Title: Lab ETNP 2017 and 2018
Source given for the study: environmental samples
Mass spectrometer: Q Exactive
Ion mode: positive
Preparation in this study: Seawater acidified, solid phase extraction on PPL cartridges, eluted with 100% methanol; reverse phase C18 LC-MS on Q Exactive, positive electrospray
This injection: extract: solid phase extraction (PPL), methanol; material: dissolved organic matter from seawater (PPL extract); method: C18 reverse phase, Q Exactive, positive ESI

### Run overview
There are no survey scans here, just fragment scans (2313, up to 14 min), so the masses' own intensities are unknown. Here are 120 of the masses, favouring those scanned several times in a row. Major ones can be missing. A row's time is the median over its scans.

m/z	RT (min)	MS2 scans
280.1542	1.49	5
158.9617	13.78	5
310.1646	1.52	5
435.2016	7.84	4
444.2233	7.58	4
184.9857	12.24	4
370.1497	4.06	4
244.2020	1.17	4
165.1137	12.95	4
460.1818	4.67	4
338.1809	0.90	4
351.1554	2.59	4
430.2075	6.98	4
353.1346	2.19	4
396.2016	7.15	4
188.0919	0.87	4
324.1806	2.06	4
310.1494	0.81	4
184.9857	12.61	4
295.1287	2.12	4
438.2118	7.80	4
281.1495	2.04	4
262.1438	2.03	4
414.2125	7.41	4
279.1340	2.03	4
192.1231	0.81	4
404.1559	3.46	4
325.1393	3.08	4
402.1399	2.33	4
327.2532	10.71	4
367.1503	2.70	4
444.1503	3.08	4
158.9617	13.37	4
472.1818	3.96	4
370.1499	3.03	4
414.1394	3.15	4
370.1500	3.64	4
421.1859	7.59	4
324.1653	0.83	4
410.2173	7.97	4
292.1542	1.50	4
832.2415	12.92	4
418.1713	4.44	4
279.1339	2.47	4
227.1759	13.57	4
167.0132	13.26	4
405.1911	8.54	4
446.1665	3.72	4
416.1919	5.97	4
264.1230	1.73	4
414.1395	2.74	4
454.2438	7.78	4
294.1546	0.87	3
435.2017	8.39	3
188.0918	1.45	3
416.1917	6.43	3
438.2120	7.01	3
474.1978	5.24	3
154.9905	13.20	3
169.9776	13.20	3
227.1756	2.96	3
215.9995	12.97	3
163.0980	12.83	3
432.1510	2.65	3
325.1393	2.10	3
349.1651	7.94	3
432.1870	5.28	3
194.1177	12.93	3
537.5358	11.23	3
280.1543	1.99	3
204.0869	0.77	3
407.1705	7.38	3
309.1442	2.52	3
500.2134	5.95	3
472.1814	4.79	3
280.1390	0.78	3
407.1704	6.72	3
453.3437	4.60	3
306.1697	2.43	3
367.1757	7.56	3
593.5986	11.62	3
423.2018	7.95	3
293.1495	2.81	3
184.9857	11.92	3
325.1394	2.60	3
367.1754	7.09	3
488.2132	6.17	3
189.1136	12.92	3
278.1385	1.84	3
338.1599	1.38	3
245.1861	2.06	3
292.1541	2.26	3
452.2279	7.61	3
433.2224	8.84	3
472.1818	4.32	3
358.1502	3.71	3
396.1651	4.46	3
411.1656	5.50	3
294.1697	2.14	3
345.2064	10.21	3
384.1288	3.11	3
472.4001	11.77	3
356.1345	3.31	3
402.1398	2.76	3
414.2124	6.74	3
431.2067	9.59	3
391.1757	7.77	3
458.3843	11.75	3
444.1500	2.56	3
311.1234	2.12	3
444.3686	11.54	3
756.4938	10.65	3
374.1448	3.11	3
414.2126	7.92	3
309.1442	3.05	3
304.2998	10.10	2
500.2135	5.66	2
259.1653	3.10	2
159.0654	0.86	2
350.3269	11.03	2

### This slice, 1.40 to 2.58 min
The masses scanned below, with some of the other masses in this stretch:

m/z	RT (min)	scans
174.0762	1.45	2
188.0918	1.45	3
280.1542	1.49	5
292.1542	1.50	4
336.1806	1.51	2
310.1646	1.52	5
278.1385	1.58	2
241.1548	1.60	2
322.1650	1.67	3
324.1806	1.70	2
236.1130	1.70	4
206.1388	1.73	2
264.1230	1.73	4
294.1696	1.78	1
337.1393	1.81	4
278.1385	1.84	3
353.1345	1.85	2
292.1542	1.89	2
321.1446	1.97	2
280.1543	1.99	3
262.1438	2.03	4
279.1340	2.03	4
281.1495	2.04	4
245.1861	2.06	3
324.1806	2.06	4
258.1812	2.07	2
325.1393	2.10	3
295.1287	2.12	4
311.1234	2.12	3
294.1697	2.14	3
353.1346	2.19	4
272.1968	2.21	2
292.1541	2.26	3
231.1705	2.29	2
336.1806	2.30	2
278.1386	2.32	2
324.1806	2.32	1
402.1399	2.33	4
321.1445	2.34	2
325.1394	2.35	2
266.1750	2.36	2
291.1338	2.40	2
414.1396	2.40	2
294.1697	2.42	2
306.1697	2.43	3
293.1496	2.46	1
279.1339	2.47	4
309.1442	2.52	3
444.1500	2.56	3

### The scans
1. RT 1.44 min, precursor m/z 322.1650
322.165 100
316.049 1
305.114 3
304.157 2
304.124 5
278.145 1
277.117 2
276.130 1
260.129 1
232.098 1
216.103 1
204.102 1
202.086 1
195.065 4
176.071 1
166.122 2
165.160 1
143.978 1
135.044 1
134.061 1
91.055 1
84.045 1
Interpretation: Tentative composition C17H24NO5+. This scan alone may not settle the call.

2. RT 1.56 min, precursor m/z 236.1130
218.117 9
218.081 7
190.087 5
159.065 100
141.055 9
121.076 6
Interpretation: Likely triacetin, CC(=O)OCC(COC(C)=O)OC(C)=O (C9H14O6, [M+NH4]+). (p = 0.80).
Peaks:
159.065: C7H11O4+
141.055: C7H9O3+
Chance of each structure for C9H14O6 [M+NH4]+:
triacetin, CC(=O)OCC(COC(C)=O)OC(C)=O (0.80)
1,1-diacetyloxypropan-2-yl acetate, CC(=O)OC(C)C(OC(C)=O)OC(C)=O (0.04)
other (0.16)

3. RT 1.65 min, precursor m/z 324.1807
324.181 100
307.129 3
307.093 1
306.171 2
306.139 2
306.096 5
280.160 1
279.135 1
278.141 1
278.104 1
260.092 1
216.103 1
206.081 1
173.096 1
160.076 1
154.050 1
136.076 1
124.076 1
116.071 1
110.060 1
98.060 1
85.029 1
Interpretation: Tentative composition C17H26NO5+. This scan alone may not settle the call.

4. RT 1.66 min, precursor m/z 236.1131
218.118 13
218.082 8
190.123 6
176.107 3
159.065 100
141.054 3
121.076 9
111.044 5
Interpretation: Likely triacetin, CC(=O)OCC(COC(C)=O)OC(C)=O (C9H14O6, [M+NH4]+). (p = 0.80).
Peaks:
159.065: C7H11O4+
111.044: C6H7O2+
Chance of each structure for C9H14O6 [M+NH4]+:
triacetin, CC(=O)OCC(COC(C)=O)OC(C)=O (0.80)
1,1-diacetyloxypropan-2-yl acetate, CC(=O)OC(C)C(OC(C)=O)OC(C)=O (0.04)
other (0.16)

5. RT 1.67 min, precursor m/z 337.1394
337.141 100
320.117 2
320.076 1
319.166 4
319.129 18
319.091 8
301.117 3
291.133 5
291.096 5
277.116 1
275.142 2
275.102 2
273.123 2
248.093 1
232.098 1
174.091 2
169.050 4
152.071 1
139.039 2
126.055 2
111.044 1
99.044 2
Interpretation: Ion C16H21N2O6+, likely [M+H]+ of C16H20N2O6; structure open. (p = 0.84).
Peaks:
337.141: precursor
319.129: C16H19N2O5+
291.133: C15H19N2O4+
275.102: C14H15N2O4+
273.123: C15H17N2O3+
248.093: C13H14NO4+
174.091: C11H12NO+
169.050: C8H9O4+
152.071: C8H10NO2+
139.039: C7H7O3+
126.055: C6H8NO2+
111.044: C6H7O2+
99.044: C5H7O2+

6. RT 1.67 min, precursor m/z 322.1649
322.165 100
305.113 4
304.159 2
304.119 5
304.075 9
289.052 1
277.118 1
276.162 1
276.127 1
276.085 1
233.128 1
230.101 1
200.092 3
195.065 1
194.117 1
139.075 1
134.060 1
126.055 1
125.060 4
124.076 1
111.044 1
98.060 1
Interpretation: Tentative composition C17H24NO5+. This scan alone may not settle the call.

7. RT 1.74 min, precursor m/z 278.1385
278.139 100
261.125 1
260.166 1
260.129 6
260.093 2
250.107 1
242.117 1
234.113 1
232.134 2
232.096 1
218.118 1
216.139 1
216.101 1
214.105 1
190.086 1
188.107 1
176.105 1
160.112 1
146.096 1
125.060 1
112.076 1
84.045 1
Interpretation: Probably not a sample metabolite as such: calcium adduct ion, CaC12H25NO2Na+. (p = 0.52)

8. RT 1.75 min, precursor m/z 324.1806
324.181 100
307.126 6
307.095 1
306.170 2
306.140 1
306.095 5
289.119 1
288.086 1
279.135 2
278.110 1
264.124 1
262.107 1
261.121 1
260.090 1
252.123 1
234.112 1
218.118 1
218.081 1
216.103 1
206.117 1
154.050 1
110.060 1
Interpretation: Tentative composition C17H26NO5+. This scan alone may not settle the call.

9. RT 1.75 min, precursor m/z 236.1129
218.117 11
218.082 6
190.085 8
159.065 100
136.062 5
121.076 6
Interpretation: Likely triacetin, CC(=O)OCC(COC(C)=O)OC(C)=O (C9H14O6, [M+NH4]+). (p = 0.81).
Peaks:
159.065: C7H11O4+
Chance of each structure for C9H14O6 [M+NH4]+:
triacetin, CC(=O)OCC(COC(C)=O)OC(C)=O (0.81)
1,1-diacetyloxypropan-2-yl acetate, CC(=O)OC(C)C(OC(C)=O)OC(C)=O (0.04)
other (0.15)

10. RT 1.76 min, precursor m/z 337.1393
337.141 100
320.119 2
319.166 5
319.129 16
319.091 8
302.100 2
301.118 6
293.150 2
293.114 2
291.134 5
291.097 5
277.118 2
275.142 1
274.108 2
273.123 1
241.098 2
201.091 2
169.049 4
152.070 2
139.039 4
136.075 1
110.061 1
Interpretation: Ion C16H21N2O6+, likely [M+H]+ of C16H20N2O6; structure open. (p = 0.86).
Peaks:
337.141: precursor
319.129: C16H19N2O5+
301.118: C16H17N2O4+
293.150: C15H21N2O4+
293.114: C14H17N2O5+
291.134: C15H19N2O4+
291.097: C14H15N2O5+
277.118: C14H17N2O4+
274.108: C15H16NO4+
273.123: C15H17N2O3+
241.098: C14H13N2O2+
201.091: C13H13O2+
169.049: C8H9O4+
152.070: C8H10NO2+
139.039: C7H7O3+
136.075: C8H10NO+
110.061: C6H8NO+

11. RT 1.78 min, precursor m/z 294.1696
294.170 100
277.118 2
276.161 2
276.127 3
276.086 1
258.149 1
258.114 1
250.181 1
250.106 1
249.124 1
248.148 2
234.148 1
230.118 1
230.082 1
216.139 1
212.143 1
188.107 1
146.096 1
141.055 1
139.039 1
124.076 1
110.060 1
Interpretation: Tentative composition C16H24NO4+.

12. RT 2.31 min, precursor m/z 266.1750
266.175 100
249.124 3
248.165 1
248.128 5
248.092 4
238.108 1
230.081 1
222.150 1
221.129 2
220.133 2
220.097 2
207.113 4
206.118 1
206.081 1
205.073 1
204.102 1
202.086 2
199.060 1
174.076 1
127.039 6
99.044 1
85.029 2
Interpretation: Composition C15H24NO3+; not identified further. This scan alone may not settle the call.

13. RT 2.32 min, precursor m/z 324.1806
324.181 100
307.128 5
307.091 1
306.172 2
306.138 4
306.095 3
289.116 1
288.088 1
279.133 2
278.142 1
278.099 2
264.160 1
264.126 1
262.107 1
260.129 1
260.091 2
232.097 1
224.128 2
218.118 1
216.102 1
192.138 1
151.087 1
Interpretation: Tentative composition C17H26NO5+. This ion alone may not settle the call.

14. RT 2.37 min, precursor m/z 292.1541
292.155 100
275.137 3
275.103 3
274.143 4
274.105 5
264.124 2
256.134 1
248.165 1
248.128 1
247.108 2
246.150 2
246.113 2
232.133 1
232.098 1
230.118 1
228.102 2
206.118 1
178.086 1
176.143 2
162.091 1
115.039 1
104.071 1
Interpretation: Composition C16H22NO4+; not identified further. (p = 0.97).
Peaks:
292.155: precursor
274.143: C16H20NO3+
264.124: C14H18NO4+
256.134: C16H18NO2+
248.165: C15H22NO2+
248.128: C14H18NO3+
246.150: C15H20NO2+
246.113: C14H16NO3+
232.133: C14H18NO2+
232.098: C13H14NO3+
230.118: C14H16NO2+
228.102: C14H14NO2+
206.118: C12H16NO2+
178.086: C10H12NO2+
176.143: C12H18N+
162.091: C10H12NO+
115.039: C5H7O3+
104.071: C4H10NO2+

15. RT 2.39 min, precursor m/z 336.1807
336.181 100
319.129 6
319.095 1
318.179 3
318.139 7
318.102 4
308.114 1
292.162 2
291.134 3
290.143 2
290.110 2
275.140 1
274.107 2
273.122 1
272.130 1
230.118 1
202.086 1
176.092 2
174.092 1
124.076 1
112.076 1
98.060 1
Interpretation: Tentative composition C18H26NO5+. This spectrum alone may not be enough to confirm it.

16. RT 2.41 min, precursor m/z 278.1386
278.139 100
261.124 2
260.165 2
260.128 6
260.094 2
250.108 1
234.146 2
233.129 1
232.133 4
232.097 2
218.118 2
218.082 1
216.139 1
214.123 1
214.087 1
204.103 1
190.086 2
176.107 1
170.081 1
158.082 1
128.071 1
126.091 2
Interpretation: Ion C15H20NO4+, likely [M+H]+ of C15H19NO4; structure open. (p = 0.70).
Peaks:
278.139: precursor
260.128: C15H18NO3+
250.108: C13H16NO4+
232.133: C14H18NO2+
232.097: C13H14NO3+
218.118: C13H16NO2+
218.082: C12H12NO3+
216.139: C14H18NO+
214.123: C14H16NO+
214.087: C13H12NO2+
204.103: C12H14NO2+
190.086: C11H12NO2+
176.107: C11H14NO+
170.081: C8H12NO3+
158.082: C7H12NO3+
128.071: C6H10NO2+
126.091: C7H12NO+

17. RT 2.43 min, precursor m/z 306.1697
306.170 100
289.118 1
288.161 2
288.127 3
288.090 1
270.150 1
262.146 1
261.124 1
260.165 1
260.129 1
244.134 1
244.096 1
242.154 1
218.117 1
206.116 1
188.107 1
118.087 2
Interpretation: Composition C17H24NO4+; not identified further. This scan alone may not settle the call.

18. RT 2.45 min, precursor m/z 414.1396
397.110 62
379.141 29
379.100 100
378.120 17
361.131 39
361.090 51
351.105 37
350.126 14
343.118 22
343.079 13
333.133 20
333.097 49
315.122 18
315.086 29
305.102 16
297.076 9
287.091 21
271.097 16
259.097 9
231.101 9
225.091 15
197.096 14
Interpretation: Ion C18H24NO10+, likely [M+NH4]+ of C18H20O10; structure open.

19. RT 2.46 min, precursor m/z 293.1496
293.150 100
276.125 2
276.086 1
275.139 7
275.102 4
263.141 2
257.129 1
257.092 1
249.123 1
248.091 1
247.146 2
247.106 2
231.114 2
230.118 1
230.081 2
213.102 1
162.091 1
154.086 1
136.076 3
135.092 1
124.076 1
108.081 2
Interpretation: Ion C15H21N2O4+, likely [M+H]+ of C15H20N2O4; structure open. (p = 0.71).
Peaks:
293.150: precursor
275.139: C15H19N2O3+
257.129: C15H17N2O2+
249.123: C13H17N2O3+
248.091: C13H14NO4+
231.114: C13H15N2O2+
230.118: C14H16NO2+
230.081: C13H12NO3+
213.102: C13H13N2O+
162.091: C10H12NO+
154.086: C8H12NO2+
136.076: C8H10NO+
135.092: C8H11N2+
124.076: C7H10NO+
108.081: C7H10N+

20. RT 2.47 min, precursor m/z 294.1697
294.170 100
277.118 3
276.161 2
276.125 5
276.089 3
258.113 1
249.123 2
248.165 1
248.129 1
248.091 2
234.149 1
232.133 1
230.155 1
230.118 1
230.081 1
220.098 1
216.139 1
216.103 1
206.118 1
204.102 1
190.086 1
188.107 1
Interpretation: Tentative composition C16H24NO4+.

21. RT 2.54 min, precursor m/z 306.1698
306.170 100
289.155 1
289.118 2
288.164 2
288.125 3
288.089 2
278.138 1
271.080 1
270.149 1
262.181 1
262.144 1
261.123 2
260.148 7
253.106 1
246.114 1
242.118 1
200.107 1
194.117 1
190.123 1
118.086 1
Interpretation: Composition C17H24NO4+; not identified further. This scan alone may not settle the call.

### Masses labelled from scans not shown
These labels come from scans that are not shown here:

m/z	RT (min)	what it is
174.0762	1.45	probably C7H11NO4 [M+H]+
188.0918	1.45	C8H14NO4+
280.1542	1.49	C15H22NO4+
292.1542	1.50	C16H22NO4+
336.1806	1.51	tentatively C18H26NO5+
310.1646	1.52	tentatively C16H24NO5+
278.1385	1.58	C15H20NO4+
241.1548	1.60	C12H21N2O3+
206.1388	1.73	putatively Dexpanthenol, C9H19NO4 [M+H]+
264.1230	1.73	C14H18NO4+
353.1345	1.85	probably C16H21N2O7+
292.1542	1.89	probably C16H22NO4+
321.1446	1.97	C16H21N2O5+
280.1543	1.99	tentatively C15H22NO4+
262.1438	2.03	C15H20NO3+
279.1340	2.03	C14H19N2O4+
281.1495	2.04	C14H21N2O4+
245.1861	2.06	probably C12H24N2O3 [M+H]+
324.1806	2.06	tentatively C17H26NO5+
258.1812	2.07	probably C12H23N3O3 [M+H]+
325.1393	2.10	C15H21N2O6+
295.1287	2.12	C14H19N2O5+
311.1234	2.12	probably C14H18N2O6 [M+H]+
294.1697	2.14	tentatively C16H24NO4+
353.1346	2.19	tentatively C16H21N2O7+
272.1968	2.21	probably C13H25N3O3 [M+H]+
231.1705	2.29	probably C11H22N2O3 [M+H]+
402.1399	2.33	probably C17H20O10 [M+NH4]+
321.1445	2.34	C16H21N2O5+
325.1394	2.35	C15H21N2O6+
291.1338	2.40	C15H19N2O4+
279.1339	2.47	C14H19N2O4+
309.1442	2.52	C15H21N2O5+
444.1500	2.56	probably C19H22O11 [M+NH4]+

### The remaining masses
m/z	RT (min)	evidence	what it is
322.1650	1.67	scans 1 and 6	tentatively C17H24NO5+
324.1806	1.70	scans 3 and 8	tentatively C17H26NO5+
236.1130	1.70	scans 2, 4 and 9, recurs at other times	likely triacetin, C9H14O6 [M+NH4]+ (perhaps background, or a peak's tail)
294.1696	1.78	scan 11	tentatively C16H24NO4+
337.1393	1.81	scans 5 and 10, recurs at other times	probably C16H20N2O6 [M+H]+ (perhaps background, or a peak's tail)
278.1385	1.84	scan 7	probably a calcium adduct ion
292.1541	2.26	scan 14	C16H22NO4+
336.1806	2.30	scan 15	tentatively C18H26NO5+
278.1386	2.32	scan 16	probably C15H19NO4 [M+H]+
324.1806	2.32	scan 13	tentatively C17H26NO5+
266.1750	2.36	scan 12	probably C15H24NO3+
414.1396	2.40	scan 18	probably C18H20O10 [M+NH4]+
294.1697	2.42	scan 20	tentatively C16H24NO4+
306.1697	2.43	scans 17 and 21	probably C17H24NO4+
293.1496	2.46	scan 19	probably C15H20N2O4 [M+H]+